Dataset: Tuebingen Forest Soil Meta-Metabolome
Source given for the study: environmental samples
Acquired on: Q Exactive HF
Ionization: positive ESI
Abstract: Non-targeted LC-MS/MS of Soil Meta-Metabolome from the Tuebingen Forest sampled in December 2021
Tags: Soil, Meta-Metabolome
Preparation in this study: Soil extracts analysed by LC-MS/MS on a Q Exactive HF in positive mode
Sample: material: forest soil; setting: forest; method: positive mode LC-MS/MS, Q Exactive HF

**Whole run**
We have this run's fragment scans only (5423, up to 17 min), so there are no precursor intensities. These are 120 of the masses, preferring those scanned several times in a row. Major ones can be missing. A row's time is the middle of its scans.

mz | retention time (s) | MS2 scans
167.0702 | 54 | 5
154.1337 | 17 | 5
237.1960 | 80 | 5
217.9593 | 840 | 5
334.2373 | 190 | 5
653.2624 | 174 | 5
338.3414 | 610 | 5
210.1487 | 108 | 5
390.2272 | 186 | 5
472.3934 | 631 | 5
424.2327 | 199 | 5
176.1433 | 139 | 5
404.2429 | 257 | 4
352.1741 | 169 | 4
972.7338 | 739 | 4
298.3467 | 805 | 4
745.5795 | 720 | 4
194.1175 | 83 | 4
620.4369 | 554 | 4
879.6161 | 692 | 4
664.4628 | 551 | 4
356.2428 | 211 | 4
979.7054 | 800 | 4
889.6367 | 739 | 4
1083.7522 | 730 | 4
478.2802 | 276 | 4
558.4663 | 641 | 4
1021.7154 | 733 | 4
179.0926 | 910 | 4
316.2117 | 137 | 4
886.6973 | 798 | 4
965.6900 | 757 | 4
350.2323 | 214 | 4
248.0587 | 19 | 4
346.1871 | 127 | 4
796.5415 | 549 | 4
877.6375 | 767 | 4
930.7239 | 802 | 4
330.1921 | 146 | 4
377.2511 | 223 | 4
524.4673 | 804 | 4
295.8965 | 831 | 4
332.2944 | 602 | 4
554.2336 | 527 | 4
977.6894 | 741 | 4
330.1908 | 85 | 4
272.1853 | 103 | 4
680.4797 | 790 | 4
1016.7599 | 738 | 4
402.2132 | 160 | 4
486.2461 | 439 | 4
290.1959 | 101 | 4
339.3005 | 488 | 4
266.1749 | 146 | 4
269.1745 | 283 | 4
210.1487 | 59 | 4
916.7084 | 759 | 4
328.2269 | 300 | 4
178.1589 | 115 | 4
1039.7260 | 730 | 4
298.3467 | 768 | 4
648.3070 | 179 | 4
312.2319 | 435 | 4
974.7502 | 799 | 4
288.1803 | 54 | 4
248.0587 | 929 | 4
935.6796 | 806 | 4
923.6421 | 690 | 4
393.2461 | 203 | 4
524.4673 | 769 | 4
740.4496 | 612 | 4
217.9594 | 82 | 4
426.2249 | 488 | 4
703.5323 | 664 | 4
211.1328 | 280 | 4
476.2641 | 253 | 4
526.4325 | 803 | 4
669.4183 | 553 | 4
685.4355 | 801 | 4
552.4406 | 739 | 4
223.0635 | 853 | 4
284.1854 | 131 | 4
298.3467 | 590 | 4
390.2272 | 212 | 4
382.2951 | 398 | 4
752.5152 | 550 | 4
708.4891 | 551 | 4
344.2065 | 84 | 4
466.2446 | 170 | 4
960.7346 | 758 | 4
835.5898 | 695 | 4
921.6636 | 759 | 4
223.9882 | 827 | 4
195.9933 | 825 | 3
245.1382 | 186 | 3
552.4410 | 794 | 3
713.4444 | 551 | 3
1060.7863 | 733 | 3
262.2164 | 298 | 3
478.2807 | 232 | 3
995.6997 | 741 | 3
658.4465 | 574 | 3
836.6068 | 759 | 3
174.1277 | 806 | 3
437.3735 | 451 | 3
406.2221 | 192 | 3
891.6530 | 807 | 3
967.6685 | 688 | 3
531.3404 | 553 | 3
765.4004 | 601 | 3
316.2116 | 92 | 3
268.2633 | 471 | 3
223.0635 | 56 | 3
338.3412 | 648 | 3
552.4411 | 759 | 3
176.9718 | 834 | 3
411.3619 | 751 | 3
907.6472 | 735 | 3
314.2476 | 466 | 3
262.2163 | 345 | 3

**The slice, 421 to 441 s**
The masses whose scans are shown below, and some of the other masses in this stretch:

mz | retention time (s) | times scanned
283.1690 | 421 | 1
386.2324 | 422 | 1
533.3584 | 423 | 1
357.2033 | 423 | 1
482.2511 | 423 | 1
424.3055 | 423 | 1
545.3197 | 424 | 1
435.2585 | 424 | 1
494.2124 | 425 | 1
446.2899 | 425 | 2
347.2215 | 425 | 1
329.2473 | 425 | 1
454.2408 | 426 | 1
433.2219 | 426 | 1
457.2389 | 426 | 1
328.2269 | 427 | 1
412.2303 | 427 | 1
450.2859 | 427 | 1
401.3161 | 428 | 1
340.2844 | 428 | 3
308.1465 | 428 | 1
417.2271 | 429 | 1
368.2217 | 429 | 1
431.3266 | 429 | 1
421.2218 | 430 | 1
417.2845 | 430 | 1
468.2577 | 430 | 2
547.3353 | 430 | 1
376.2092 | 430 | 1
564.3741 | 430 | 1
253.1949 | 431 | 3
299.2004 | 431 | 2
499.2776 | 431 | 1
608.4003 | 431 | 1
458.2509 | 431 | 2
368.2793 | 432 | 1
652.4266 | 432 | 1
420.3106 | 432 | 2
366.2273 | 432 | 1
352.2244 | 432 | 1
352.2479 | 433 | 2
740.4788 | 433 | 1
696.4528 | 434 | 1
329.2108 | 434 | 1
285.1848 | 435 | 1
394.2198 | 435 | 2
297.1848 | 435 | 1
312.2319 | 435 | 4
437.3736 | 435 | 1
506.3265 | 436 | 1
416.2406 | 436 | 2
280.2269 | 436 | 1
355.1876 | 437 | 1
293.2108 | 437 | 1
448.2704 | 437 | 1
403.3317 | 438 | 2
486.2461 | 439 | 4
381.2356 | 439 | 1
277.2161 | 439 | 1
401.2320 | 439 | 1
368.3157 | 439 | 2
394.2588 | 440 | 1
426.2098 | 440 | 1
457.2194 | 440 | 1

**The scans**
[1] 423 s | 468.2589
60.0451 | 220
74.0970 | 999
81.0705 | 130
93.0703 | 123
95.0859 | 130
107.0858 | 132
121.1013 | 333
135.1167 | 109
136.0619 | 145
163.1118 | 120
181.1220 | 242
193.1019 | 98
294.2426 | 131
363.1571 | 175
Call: Best ion formula, uncertain: C24H38NO8+. This ion alone may not settle the call. Confidence 0.72.
Annotated peaks: 60.0451 C2H6NO+; 74.0970 C4H12N+; 81.0705 C6H9+; 93.0703 C7H9+; 95.0859 C7H11+; 107.0858 C8H11+; 163.1118 C11H15O+; 181.1220 C11H17O2+; 193.1019 C15H13+; 294.2426 C18H32NO2+ (C6H6O6 lost)

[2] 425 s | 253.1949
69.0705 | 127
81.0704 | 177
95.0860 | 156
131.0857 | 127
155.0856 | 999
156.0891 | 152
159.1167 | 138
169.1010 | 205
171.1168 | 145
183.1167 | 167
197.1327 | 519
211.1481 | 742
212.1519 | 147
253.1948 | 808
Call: Composition C19H25+; not identified further. Confidence 1.00.
Annotated peaks: 69.0705 C5H9+ (C14H16 lost); 81.0704 C6H9+ (C13H16 lost); 95.0860 C7H11+ (C12H14 lost); 155.0856 C12H11+ (C7H14 lost); 169.1010 C13H13+ (C6H12 lost); 183.1167 C14H15+ (C5H10 lost); 197.1327 C15H17+ (C4H8 lost); 211.1481 C16H19+ (C3H6 lost); 253.1948 C19H25+ (precursor)

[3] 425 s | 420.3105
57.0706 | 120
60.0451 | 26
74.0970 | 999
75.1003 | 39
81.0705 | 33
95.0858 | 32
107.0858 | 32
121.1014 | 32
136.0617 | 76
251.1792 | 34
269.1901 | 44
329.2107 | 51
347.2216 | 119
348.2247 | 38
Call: Composition C25H42NO4+; not identified further. Confidence 0.99. Class: Prenol lipids.
Annotated peaks: 57.0706 C4H9+; 347.2216 C21H31O4+ (C4H11N lost)

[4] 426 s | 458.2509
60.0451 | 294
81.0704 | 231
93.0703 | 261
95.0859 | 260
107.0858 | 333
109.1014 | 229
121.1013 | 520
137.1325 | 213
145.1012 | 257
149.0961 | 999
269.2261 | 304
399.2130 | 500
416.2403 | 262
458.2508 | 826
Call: Best ion formula, uncertain: C24H37NNaO6+. This ion alone may not settle the call. Confidence 0.56.
Annotated peaks: 60.0451 C2H6NO+; 81.0704 C6H9+; 93.0703 C7H9+; 95.0859 C7H11+; 107.0858 C8H11+; 109.1014 C8H13+; 137.1325 C10H17+; 149.0961 C10H13O+; 269.2261 C20H29+ (C4H8NNaO6 lost); 416.2403 C22H35NNaO5+ (C2H2O lost); 458.2508 C24H37NNaO6+ (precursor)

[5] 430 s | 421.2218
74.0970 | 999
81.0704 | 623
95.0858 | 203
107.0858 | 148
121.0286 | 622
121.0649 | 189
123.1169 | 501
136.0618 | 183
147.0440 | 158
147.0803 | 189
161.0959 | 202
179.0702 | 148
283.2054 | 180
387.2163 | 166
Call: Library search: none. Formula: undetermined. Low-mass fragments fit 161.0959 C11H13O+, 147.0803 C10H11O+, 121.0649 C8H9O+, 107.0858 C8H11+, 95.0858 C7H11+, 81.0704 C6H9+, 74.0970 C4H12N+.

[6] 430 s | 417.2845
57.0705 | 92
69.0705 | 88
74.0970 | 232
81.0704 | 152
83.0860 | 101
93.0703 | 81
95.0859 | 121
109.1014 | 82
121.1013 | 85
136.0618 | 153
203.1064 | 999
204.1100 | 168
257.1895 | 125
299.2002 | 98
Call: Likely formula C22H40O7 ([M+H]+, ion C22H41O7+). Confidence 0.78.
Annotated peaks: 57.0705 C4H9+; 69.0705 C5H9+; 81.0704 C6H9+; 83.0860 C6H11+; 93.0703 C7H9+; 95.0859 C7H11+; 109.1014 C8H13+; 203.1064 C13H15O2+; 299.2002 C20H27O2+

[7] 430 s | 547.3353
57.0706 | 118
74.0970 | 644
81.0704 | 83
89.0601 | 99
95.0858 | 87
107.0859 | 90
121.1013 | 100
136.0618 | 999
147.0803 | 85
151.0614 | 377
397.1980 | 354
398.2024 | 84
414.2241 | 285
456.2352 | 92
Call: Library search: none. Formula: undetermined. Low-mass fragments fit 151.0614 C6H7N4O+, 147.0803 C10H11O+, 107.0859 C8H11+, 95.0858 C7H11+, 89.0601 C4H9O2+, 81.0704 C6H9+, 74.0970 C4H12N+.

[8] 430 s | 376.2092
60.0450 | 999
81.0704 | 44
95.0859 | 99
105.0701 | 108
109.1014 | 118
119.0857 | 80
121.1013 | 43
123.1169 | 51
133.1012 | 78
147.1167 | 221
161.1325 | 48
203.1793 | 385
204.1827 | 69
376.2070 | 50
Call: Best ion formula, uncertain: C19H31NNaO5+. This ion alone may not settle the call. Confidence 0.59.
Annotated peaks: 60.0450 C2H6NO+; 81.0704 C6H9+; 95.0859 C7H11+; 105.0701 C8H9+; 109.1014 C8H13+; 119.0857 C9H11+; 161.1325 C12H17+; 203.1793 C15H23+ (C4H8NNaO5 lost); 376.2070 C19H31NNaO5+ (precursor)

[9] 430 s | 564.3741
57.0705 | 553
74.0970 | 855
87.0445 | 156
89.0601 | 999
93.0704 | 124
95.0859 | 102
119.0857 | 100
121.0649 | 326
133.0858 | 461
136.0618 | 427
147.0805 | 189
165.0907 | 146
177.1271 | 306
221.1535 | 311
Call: Best ion formula, uncertain: C28H54NO10+. This spectrum alone may not be enough to confirm it. Confidence 0.63.
Annotated peaks: 57.0705 C4H9+; 87.0445 C4H7O2+; 89.0601 C4H9O2+; 93.0704 C7H9+; 95.0859 C7H11+; 119.0857 C9H11+; 121.0649 C8H9O+; 147.0805 C10H11O+; 165.0907 C10H13O2+; 177.1271 C12H17O+; 221.1535 C14H21O2+

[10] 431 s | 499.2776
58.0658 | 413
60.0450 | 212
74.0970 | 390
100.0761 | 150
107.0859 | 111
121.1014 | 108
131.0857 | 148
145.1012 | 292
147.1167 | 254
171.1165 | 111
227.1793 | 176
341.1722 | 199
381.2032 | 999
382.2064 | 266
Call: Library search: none. Formula: undetermined. Low-mass fragments fit 107.0859 C8H11+, 100.0761 C5H10NO+, 74.0970 C4H12N+.

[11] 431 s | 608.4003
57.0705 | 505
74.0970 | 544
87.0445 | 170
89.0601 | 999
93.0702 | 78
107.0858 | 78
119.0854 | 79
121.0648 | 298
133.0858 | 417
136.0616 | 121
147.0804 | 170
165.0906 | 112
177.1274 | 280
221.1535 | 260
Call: Composition C30H58NO11+; not identified further. Confidence 0.99. Class: Benzene and substituted derivatives.
Annotated peaks: 57.0705 C4H9+; 87.0445 C4H7O2+; 89.0601 C4H9O2+; 93.0702 C7H9+; 107.0858 C8H11+; 119.0854 C9H11+; 121.0648 C8H9O+; 147.0804 C10H11O+; 165.0906 C10H13O2+; 177.1274 C12H17O+; 221.1535 C14H21O2+

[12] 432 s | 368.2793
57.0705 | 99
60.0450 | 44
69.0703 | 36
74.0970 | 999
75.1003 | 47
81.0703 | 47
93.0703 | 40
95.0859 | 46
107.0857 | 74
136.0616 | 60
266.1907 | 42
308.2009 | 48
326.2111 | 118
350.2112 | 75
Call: Composition C21H38NO4+; not identified further. Confidence 1.00.
Annotated peaks: 57.0705 C4H9+; 81.0703 C6H9+; 93.0703 C7H9+; 95.0859 C7H11+; 107.0857 C8H11+; 266.1907 C19H24N+

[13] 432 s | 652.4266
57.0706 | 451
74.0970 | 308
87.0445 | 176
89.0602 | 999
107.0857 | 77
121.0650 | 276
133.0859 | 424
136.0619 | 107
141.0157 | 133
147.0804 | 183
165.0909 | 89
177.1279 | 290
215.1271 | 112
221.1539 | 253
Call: Composition C32H62NO12+; not identified further. Confidence 0.97. Class: Benzene and substituted derivatives.
Annotated peaks: 57.0706 C4H9+; 87.0445 C4H7O2+; 89.0602 C4H9O2+; 107.0857 C8H11+; 121.0650 C8H9O+; 147.0804 C10H11O+; 165.0909 C10H13O2+; 177.1279 C12H17O+; 215.1271 C11H19O4+; 221.1539 C14H21O2+

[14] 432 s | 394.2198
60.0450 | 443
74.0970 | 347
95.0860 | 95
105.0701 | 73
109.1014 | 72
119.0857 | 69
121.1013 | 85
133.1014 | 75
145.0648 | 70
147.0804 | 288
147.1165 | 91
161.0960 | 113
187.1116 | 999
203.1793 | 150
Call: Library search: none. Formula: undetermined. Low-mass fragments fit 161.0960 C11H13O+, 147.0804 C10H11O+, 119.0857 C9H11+, 109.1014 C8H13+, 105.0701 C8H9+, 95.0860 C7H11+.

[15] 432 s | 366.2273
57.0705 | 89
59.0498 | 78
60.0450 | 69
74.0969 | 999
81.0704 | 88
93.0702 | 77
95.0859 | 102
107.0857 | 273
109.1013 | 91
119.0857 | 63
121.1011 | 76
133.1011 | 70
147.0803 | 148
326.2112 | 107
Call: Composition C20H32NO5+; not identified further. Confidence 1.00.
Annotated peaks: 57.0705 C4H9+; 59.0498 C3H7O+; 81.0704 C6H9+; 93.0702 C7H9+; 95.0859 C7H11+; 107.0857 C8H11+; 109.1013 C8H13+; 119.0857 C9H11+; 147.0803 C10H11O+

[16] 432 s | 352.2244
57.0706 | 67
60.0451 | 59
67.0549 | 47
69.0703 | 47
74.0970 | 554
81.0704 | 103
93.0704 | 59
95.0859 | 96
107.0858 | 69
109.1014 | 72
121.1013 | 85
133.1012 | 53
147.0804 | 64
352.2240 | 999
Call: Best ion formula, uncertain: C21H31NNaO2+. This ion alone may not settle the call. Confidence 0.65.
Annotated peaks: 57.0706 C4H9+; 60.0451 C2H6NO+; 67.0549 C5H7+; 69.0703 C5H9+; 74.0970 C4H12N+; 81.0704 C6H9+; 93.0704 C7H9+; 95.0859 C7H11+; 107.0858 C8H11+; 109.1014 C8H13+; 147.0804 C10H11O+; 352.2240 C21H31NNaO2+ (precursor)

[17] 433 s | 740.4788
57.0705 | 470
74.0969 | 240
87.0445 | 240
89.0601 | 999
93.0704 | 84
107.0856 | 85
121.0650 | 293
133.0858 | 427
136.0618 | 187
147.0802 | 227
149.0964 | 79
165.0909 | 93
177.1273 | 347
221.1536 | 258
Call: Composition C36H70NO14+; not identified further. Confidence 0.94. Class: Benzene and substituted derivatives.
Annotated peaks: 57.0705 C4H9+; 87.0445 C4H7O2+; 89.0601 C4H9O2+; 93.0704 C7H9+; 107.0856 C8H11+; 121.0650 C8H9O+; 147.0802 C10H11O+; 149.0964 C10H13O+; 165.0909 C10H13O2+; 177.1273 C12H17O+; 221.1536 C14H21O2+

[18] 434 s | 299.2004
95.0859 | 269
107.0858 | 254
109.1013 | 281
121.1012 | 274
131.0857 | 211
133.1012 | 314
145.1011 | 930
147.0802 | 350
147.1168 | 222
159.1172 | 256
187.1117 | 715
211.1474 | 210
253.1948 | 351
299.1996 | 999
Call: Composition C20H27O2+; not identified further. Confidence 1.00.
Annotated peaks: 95.0859 C7H11+; 107.0858 C8H11+ (C12H16O2 lost); 109.1013 C8H13+ (C12H14O2 lost); 147.0802 C10H11O+ (C10H16O lost); 187.1117 C13H15O+ (C7H12O lost); 211.1474 C16H19+ (C4H8O2 lost); 253.1948 C19H25+ (CH2O2 lost); 299.1996 C20H27O2+ (precursor)
Candidates for C20H28O3 [M+H-H2O]+, with the chance of each: CC(C)(O)c1ccc2c(c1)CCC1C(C)(C(=O)O)CCCC21C, p=0.16; CC(C)c1ccc2c(c1)C(O)CC1C(C)(C(=O)O)CCCC21C, p=0.05; something else, p=0.79

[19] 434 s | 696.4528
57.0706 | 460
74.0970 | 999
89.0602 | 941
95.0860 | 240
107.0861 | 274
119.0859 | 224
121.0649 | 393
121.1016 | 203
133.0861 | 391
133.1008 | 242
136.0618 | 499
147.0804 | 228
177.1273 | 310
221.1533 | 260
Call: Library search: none. Formula: undetermined. Low-mass fragments fit 147.0804 C10H11O+, 121.0649 C8H9O+, 119.0859 C9H11+, 107.0861 C8H11+, 95.0860 C7H11+, 89.0602 C4H9O2+. Often a marker: 89.0602 (polyethylene glycol unit); isomers are possible.

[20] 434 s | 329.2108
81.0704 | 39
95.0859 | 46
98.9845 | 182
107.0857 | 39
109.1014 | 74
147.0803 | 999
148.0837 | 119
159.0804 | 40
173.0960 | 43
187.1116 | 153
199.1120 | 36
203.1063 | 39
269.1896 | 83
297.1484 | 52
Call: Likely formula C21H28O3 ([M+H]+, ion C21H29O3+). Confidence 0.92. Class: Prenol lipids.
Annotated peaks: 95.0859 C7H11+; 109.1014 C8H13+; 147.0803 C10H11O+ (C11H18O2 lost); 159.0804 C11H11O+ (C10H18O2 lost); 173.0960 C12H13O+ (C9H16O2 lost); 187.1116 C13H15O+ (C8H14O2 lost); 269.1896 C19H25O+ (C2H4O2 lost)

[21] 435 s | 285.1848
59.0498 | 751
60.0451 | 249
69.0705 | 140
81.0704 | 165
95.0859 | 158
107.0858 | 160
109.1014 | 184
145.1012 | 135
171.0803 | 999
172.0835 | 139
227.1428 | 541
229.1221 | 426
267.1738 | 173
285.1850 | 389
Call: Composition C19H25O2+; not identified further. Confidence 1.00.
Annotated peaks: 59.0498 C3H7O+; 69.0705 C5H9+; 81.0704 C6H9+; 95.0859 C7H11+ (C12H14O2 lost); 107.0858 C8H11+ (C11H14O2 lost); 109.1014 C8H13+ (C11H12O2 lost); 171.0803 C12H11O+ (C7H14O lost); 227.1428 C16H19O+ (C3H6O lost); 229.1221 C15H17O2+ (C4H8 lost); 267.1738 C19H23O+ (H2O lost); 285.1850 C19H25O2+ (precursor)

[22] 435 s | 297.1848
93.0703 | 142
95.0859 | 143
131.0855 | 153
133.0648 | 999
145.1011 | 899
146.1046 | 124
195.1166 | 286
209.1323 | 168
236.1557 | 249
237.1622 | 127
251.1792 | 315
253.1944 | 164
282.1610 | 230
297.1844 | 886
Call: Composition C20H25O2+; not identified further. Confidence 1.00. Class: Prenol lipids.
Annotated peaks: 93.0703 C7H9+; 95.0859 C7H11+; 133.0648 C9H9O+ (C11H16O lost); 195.1166 C15H15+ (C5H10O2 lost); 209.1323 C16H17+ (C4H8O2 lost); 236.1557 C18H20+•; 251.1792 C19H23+ (CH2O2 lost); 253.1944 C19H25+ (CO2 lost); 282.1610 C19H22O2+•; 297.1844 C20H25O2+ (precursor)

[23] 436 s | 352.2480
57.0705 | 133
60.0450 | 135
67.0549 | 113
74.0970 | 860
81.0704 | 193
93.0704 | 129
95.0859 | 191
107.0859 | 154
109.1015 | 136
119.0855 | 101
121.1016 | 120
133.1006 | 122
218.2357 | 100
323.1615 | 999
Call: Composition C20H34NO4+; not identified further. Confidence 0.99.
Annotated peaks: 57.0705 C4H9+; 67.0549 C5H7+; 81.0704 C6H9+; 93.0704 C7H9+; 95.0859 C7H11+; 107.0859 C8H11+; 109.1015 C8H13+; 119.0855 C9H11+

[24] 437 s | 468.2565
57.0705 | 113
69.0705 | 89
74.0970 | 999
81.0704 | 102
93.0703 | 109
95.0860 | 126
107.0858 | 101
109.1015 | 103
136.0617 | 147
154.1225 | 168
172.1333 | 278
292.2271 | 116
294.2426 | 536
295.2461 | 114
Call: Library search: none. Formula: undetermined. Low-mass fragments fit 172.1333 C9H18NO2+, 154.1225 C9H16NO+, 109.1015 C8H13+, 107.0858 C8H11+, 95.0860 C7H11+, 93.0703 C7H9+, 81.0704 C6H9+.

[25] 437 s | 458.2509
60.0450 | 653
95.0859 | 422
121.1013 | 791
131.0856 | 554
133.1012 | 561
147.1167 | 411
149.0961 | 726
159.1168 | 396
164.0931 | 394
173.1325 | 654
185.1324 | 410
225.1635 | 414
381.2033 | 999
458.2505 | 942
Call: Best ion formula, uncertain: C24H37NNaO6+. This ion alone may not settle the call. Confidence 0.58.
Annotated peaks: 60.0450 C2H6NO+; 95.0859 C7H11+; 149.0961 C10H13O+; 185.1324 C14H17+; 225.1635 C17H21+; 381.2033 C22H30NaO4+ (C2H7NO2 lost); 458.2505 C24H37NNaO6+ (precursor)

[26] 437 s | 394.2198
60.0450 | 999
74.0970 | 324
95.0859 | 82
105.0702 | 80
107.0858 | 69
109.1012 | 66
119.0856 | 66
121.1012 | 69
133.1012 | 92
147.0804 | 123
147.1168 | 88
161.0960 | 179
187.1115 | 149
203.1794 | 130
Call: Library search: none. Formula: undetermined. Low-mass fragments fit 161.0960 C11H13O+, 119.0856 C9H11+, 109.1012 C8H13+, 107.0858 C8H11+, 105.0702 C8H9+, 95.0859 C7H11+, 74.0970 C4H12N+.

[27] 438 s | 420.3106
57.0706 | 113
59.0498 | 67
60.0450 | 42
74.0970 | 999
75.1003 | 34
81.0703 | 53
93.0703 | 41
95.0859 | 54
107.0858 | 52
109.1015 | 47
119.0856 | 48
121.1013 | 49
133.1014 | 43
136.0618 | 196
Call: Composition C25H42NO4+; not identified further. Confidence 0.99.
Annotated peaks: 57.0706 C4H9+; 59.0498 C3H7O+; 81.0703 C6H9+; 93.0703 C7H9+; 95.0859 C7H11+; 107.0858 C8H11+; 109.1015 C8H13+; 119.0856 C9H11+

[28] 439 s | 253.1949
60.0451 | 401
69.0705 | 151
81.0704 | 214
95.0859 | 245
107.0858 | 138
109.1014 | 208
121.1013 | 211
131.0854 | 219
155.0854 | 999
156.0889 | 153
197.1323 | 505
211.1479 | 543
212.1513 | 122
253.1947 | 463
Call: Composition C19H25+; not identified further. Confidence 1.00.
Annotated peaks: 69.0705 C5H9+ (C14H16 lost); 81.0704 C6H9+ (C13H16 lost); 95.0859 C7H11+ (C12H14 lost); 107.0858 C8H11+ (C11H14 lost); 109.1014 C8H13+ (C11H12 lost); 155.0854 C12H11+ (C7H14 lost); 197.1323 C15H17+ (C4H8 lost); 211.1479 C16H19+ (C3H6 lost); 253.1947 C19H25+ (precursor)

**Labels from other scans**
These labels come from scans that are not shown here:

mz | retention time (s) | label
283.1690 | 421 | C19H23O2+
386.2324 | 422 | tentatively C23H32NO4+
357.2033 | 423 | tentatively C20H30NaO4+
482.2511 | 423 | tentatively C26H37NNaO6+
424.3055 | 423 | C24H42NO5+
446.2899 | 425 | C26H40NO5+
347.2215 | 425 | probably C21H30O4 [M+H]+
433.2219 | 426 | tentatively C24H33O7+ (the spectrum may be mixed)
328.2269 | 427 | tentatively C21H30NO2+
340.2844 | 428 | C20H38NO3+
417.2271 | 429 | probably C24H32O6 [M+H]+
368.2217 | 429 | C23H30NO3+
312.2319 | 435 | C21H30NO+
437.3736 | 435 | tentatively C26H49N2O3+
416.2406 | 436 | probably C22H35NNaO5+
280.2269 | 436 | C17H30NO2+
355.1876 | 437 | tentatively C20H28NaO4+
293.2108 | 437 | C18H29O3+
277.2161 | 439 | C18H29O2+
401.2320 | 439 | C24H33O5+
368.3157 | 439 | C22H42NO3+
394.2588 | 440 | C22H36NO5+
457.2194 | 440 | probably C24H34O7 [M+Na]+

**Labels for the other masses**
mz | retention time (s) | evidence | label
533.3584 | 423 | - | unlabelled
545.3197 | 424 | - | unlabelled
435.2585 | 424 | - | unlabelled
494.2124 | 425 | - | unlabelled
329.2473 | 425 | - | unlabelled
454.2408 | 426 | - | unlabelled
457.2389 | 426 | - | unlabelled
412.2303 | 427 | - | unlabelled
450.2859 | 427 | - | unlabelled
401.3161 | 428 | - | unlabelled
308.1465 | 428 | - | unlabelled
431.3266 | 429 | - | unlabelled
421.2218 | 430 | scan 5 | unlabelled
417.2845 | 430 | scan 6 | probably C22H40O7 [M+H]+
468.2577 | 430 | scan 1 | tentatively C24H38NO8+
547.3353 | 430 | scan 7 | unlabelled
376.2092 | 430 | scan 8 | tentatively C19H31NNaO5+
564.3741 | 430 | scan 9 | tentatively C28H54NO10+
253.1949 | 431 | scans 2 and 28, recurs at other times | C19H25+ (perhaps background, or a peak's tail)
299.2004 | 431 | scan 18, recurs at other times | C20H27O2+ (perhaps background, or a peak's tail)
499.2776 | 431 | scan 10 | unlabelled
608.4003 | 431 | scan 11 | C30H58NO11+
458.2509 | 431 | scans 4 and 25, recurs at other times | tentatively C24H37NNaO6+ (perhaps background, or a peak's tail)
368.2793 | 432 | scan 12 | C21H38NO4+
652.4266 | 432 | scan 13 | C32H62NO12+
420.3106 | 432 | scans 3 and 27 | C25H42NO4+
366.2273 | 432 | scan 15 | C20H32NO5+
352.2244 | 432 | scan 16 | tentatively C21H31NNaO2+
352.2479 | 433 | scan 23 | C20H34NO4+
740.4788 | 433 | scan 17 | C36H70NO14+
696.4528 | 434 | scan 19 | unlabelled
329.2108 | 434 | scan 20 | probably C21H28O3 [M+H]+
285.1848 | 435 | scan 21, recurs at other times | C19H25O2+ (perhaps background, or a peak's tail)
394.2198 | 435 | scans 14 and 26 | unlabelled
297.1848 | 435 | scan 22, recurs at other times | C20H25O2+ (perhaps background, or a peak's tail)
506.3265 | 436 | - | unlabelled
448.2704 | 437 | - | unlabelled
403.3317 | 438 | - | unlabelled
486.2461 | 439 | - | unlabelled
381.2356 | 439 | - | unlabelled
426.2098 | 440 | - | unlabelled